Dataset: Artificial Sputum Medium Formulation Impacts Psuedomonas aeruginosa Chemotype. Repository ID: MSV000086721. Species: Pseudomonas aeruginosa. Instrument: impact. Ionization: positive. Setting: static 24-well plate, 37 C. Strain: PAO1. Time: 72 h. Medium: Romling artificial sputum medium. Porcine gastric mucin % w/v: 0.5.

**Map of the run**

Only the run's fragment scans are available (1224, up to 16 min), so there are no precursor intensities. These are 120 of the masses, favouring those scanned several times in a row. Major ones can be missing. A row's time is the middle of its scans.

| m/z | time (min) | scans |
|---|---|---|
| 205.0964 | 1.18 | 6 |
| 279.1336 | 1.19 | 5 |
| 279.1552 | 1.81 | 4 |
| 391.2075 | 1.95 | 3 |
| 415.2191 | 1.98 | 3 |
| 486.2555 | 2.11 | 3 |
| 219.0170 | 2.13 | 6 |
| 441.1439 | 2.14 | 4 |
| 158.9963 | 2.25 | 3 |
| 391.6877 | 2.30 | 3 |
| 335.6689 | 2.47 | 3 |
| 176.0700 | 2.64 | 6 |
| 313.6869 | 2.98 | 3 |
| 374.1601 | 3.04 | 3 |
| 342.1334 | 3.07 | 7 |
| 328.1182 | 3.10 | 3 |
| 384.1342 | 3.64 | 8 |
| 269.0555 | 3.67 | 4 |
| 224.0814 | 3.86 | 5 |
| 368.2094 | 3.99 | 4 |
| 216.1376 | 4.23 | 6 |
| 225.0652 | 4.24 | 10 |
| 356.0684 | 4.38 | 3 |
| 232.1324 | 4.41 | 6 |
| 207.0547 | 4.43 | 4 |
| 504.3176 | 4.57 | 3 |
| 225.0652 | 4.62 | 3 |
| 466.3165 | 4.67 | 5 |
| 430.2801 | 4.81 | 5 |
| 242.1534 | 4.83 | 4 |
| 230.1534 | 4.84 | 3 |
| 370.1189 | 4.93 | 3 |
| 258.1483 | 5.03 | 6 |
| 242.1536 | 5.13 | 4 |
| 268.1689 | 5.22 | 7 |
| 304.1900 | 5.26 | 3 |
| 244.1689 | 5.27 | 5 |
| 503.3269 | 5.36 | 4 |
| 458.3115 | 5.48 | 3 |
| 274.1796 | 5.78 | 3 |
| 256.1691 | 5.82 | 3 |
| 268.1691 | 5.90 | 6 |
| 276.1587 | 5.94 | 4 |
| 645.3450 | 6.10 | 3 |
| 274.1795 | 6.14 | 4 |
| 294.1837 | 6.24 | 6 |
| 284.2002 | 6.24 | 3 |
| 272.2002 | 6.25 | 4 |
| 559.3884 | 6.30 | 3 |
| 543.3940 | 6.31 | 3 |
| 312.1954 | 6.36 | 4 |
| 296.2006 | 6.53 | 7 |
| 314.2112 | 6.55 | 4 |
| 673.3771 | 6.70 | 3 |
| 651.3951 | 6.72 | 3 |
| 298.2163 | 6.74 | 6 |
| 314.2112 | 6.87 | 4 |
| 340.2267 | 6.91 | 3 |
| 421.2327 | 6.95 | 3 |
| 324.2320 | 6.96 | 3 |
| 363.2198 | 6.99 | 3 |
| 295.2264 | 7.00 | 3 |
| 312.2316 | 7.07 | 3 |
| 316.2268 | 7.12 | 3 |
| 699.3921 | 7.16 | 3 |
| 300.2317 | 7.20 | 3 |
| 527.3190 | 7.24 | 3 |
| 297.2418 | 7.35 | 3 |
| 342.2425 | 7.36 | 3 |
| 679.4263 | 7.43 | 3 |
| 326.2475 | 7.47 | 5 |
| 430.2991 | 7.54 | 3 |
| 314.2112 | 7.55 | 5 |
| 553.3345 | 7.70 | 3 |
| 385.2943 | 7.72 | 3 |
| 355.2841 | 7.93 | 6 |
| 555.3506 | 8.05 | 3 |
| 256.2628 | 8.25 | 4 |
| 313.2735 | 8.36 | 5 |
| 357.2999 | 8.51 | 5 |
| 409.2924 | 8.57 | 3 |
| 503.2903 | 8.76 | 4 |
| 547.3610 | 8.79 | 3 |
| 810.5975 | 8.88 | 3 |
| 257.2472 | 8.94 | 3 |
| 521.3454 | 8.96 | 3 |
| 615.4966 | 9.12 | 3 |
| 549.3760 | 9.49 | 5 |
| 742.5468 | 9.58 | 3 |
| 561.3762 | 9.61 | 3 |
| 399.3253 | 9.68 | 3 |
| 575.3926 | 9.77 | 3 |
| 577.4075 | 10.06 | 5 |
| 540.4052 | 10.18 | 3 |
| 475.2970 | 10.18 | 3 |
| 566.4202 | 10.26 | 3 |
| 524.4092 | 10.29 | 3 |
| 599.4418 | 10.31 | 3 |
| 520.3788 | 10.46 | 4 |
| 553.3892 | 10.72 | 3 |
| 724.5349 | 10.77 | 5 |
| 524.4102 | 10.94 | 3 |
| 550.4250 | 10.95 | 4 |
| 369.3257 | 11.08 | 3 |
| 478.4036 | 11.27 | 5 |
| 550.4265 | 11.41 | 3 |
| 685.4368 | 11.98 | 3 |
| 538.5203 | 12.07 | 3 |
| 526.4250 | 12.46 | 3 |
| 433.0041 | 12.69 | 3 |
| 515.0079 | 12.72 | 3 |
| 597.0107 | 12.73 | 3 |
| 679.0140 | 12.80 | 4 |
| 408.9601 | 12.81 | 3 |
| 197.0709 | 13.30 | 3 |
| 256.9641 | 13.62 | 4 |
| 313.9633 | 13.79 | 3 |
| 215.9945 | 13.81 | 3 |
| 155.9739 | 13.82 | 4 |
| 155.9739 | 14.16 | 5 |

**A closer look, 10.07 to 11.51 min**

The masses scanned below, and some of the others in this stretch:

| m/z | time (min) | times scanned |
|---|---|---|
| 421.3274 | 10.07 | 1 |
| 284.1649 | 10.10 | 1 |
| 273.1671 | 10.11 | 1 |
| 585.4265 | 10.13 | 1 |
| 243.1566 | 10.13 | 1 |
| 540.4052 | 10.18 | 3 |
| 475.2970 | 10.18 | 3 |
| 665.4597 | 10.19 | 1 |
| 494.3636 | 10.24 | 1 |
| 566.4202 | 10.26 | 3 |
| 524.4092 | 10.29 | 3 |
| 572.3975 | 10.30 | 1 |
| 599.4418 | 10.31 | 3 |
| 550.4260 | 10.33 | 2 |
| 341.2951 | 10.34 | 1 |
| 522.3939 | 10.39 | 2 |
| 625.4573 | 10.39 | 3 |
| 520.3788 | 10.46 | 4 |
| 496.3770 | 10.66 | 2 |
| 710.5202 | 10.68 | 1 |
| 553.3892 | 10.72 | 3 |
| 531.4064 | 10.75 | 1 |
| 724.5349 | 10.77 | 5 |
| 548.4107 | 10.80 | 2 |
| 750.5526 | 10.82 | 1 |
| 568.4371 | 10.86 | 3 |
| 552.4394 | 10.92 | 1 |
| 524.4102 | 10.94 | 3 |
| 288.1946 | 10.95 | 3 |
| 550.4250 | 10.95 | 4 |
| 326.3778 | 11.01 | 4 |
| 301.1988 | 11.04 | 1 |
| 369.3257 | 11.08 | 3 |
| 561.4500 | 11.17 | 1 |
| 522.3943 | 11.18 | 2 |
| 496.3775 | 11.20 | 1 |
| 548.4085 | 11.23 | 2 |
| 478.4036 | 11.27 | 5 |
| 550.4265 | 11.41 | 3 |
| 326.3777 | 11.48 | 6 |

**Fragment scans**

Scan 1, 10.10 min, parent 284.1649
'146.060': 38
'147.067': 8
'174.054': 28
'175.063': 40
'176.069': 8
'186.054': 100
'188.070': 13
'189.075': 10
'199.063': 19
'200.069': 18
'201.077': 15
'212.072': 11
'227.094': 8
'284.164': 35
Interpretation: Tentative formulas, best first: C18H22NO2+, score 0.69. The first would be C18H21NO2 as [M+H]+. Under C18H22NO2+: peaks explained: 188.070 C11H10NO2+, 186.054 C11H8NO2+, 176.069 C10H10NO2+, 174.054 C10H8NO2+, 146.060 C9H8NO+.

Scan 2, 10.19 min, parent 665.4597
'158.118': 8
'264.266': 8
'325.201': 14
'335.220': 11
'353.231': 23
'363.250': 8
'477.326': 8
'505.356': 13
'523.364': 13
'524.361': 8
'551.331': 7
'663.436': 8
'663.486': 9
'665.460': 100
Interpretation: Unknown.

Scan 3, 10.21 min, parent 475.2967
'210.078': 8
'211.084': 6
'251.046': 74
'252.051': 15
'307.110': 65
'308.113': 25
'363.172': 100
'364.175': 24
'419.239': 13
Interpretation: C28H44O4P+; most likely C28H43O4P as [M+H]+. No structure assigned. (p = 0.88). Likely class: Organic phosphoric acids and derivatives.
Annotated peaks: m/z 251.046 C12H12O4P+; m/z 307.110 C16H20O4P+; m/z 363.172 C20H28O4P+

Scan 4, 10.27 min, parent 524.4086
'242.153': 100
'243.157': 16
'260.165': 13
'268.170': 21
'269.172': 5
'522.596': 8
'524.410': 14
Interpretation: C34H54NO3+; most likely C34H53NO3 as [M+H]+. No structure assigned. A better scan would help confirm this. (p = 0.86).
Annotated peaks: m/z 242.153 C16H20NO+; m/z 260.165 C16H22NO2+; m/z 268.170 C18H22NO+; m/z 524.410 C34H54NO3+ precursor

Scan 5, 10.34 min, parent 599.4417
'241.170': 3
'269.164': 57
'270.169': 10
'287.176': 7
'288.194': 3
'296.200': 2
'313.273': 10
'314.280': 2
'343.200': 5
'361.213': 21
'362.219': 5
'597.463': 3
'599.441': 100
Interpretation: Tentative formulas, best first: C36H59N2O5+, score 0.52. Under C36H59N2O5+: assigned product ions: 361.213 C20H29N2O4+, 343.200 C20H27N2O3+, 313.273 C19H37O3+, 296.200 C20H26NO+, 288.194 C18H26NO2+, 287.176 C17H23N2O2+, 269.164 C17H21N2O+, 241.170 C16H21N2+.

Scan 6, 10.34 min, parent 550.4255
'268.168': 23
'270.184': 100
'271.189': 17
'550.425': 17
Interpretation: Best ion formula, uncertain: C36H56NO3+. (p = 0.53).
Annotated peaks: m/z 268.168 C18H22NO+; m/z 270.184 C18H24NO+; m/z 550.425 C36H56NO3+ precursor
Candidates for C36H55NO3 [M+H]+, with the chance of each: CCCCCC=CCC=CCCCCCCCC(=O)OCCCCCCCCCc1cc(=O)c2ccccc2[nH]1 (in silico), p=0.11; none of these, p=0.89

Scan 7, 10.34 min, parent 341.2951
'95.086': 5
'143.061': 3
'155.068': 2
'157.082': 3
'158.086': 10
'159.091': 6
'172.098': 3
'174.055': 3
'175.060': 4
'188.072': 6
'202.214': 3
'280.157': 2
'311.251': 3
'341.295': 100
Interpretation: By mass alone: 159.091 C10H11N2+, 95.086 C7H11+. Commonly read as 159.091 (tryptophan immonium), though other structures fit.

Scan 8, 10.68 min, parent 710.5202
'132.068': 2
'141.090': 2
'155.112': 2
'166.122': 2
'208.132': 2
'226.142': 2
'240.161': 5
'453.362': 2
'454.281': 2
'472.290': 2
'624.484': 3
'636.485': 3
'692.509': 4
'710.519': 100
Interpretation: Mass differences fit H2O to 692.509.

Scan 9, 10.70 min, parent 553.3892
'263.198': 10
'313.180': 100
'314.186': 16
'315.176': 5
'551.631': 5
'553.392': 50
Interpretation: C30H58NaO5S+; most likely C30H58O5S as [M+Na]+. No structure assigned. (p = 0.71).
Annotated peaks: m/z 263.198 C15H28NaO2+; m/z 313.180 C15H30NaO3S+; m/z 553.392 C30H58NaO5S+ precursor
Candidates for C30H58O5S [M+Na]+, with the chance of each: Didodecyl 3,3'-sulphinylbispropionate, CCCCCCCCCCCCOC(=O)CC[S+]([O-])CCC(=O)OCCCCCCCCCCCC, p=0.37; none of these, p=0.63

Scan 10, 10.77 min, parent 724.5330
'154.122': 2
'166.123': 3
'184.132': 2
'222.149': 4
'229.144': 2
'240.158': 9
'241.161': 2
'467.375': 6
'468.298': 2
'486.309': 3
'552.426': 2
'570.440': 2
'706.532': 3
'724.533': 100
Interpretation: By mass alone: 166.123 C10H16NO+.

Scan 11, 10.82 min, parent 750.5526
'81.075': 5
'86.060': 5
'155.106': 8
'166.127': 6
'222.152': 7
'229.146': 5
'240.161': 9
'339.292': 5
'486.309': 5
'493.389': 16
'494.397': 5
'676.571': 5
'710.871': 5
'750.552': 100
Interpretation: Formula C39H69F2N9O3 ([M+H]+), rings plus double bonds: 9. No structure assigned.
Annotated peaks: m/z 86.060 C4H8NO+; m/z 222.152 C8H18F2N5+; m/z 486.309 C21H38F2N9O2+; m/z 676.571 C38H70F2N8+•; m/z 750.552 C39H70F2N9O3+ precursor

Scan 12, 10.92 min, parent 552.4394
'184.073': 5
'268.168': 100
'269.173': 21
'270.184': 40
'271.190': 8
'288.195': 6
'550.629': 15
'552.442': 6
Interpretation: Best ion formula, uncertain: C36H58NO3+. (p = 0.65).
Annotated peaks: m/z 268.168 C18H22NO+; m/z 270.184 C18H24NO+; m/z 288.195 C18H26NO2+; m/z 552.442 C36H58NO3+ precursor

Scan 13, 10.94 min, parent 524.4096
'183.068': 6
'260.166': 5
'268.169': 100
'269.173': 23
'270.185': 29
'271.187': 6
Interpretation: Best ion formula, uncertain: C34H54NO3+. (p = 0.66).
Annotated peaks: m/z 268.169 C18H22NO+; m/z 270.185 C18H24NO+

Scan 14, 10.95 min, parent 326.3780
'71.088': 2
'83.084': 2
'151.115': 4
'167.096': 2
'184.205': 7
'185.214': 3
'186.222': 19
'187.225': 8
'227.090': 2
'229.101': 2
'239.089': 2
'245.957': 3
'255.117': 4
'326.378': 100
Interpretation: [M]+ of C22H48N; a weak lead is Didecyl-dimethylammonium, CCCCCCCCCC[N+](C)(C)CCCCCCCCCC or something close to it.

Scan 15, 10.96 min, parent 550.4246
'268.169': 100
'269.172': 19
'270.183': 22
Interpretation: Best ion formula, uncertain: C36H56NO3+. (p = 0.69).
Annotated peaks: m/z 268.169 C18H22NO+; m/z 270.183 C18H24NO+

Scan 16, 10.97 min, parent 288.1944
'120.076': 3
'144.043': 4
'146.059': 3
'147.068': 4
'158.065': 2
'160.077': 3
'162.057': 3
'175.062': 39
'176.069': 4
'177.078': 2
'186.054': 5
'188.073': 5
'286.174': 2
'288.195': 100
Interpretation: The ion is C18H26NO2+. A better scan would help confirm this. (p = 0.95).
Annotated peaks: m/z 146.059 C9H8NO+; m/z 147.068 C9H9NO+•; m/z 175.062 C10H9NO2+•; m/z 288.195 C18H26NO2+ precursor

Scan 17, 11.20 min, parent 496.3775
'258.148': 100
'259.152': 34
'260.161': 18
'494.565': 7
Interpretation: Best ion formula, uncertain: C32H50NO3+. (p = 0.66).
Annotated peaks: m/z 258.148 C16H20NO2+

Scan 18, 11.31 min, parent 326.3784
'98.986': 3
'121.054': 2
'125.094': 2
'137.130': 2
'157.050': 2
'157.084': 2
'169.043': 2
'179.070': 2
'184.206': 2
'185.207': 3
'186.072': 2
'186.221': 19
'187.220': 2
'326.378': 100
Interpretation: [M]+ of C22H48N; probably Didecyl-dimethylammonium, CCCCCCCCCC[N+](C)(C)CCCCCCCCCC or a near isomer. (p = 0.82).
Annotated peaks: m/z 184.206 C12H26N+; m/z 186.221 C12H28N+; m/z 326.378 C22H48N+ precursor
Candidates for C22H48N [M]+, with the chance of each: Didecyl-dimethylammonium, CCCCCCCCCC[N+](C)(C)CCCCCCCCCC, p=0.34; none of these, p=0.66

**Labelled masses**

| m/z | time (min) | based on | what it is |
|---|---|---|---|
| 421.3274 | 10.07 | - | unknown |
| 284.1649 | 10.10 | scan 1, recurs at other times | unknown (perhaps background, or a peak's tail) |
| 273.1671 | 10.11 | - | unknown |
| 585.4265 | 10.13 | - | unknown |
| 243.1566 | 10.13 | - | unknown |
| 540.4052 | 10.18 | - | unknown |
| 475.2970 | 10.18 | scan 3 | probably C28H43O4P [M+H]+ |
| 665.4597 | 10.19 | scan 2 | unknown |
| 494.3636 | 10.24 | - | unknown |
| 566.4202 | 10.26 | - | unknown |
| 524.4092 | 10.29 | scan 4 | probably C34H53NO3 [M+H]+ |
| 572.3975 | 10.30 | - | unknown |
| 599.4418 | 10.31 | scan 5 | unknown |
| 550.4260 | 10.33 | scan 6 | tentatively C36H56NO3+ |
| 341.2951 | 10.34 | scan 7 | unknown |
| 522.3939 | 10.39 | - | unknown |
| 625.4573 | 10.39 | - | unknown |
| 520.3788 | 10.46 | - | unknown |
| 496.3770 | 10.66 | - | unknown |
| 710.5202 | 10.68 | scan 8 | unknown |
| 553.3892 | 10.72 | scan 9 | probably C30H58O5S [M+Na]+ |
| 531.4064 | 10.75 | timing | probably [M+H]+ of the molecule that gives 553.3892 (C30H58O5S) |
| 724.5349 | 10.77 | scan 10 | unknown |
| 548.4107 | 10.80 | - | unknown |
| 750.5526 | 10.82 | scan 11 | probably C39H69F2N9O3 [M+H]+ |
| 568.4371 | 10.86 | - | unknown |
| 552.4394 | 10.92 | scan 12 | tentatively C36H58NO3+ |
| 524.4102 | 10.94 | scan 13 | tentatively C34H54NO3+ |
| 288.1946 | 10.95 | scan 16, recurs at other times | probably C18H26NO2+ (perhaps background, or a peak's tail) |
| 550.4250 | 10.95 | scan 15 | tentatively C36H56NO3+ |
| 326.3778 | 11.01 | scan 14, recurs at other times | tentatively Didecyl-dimethylammonium or an isomer, C22H48N [M]+, usually a lab contaminant (perhaps background, or a peak's tail) |
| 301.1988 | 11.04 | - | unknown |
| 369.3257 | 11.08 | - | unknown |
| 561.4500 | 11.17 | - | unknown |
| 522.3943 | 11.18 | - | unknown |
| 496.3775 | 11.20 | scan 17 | tentatively C32H50NO3+ |
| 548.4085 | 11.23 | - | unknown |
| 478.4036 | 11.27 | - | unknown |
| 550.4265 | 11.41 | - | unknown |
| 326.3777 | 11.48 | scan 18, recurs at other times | likely Didecyl-dimethylammonium or an isomer, C22H48N [M]+, usually a lab contaminant (perhaps background, or a peak's tail) |

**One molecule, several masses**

- At 10.72 min, 2 masses probably come from one molecule, C30H58O5S: 553.3892 [M+Na]+ and 531.4064 [M+H]+.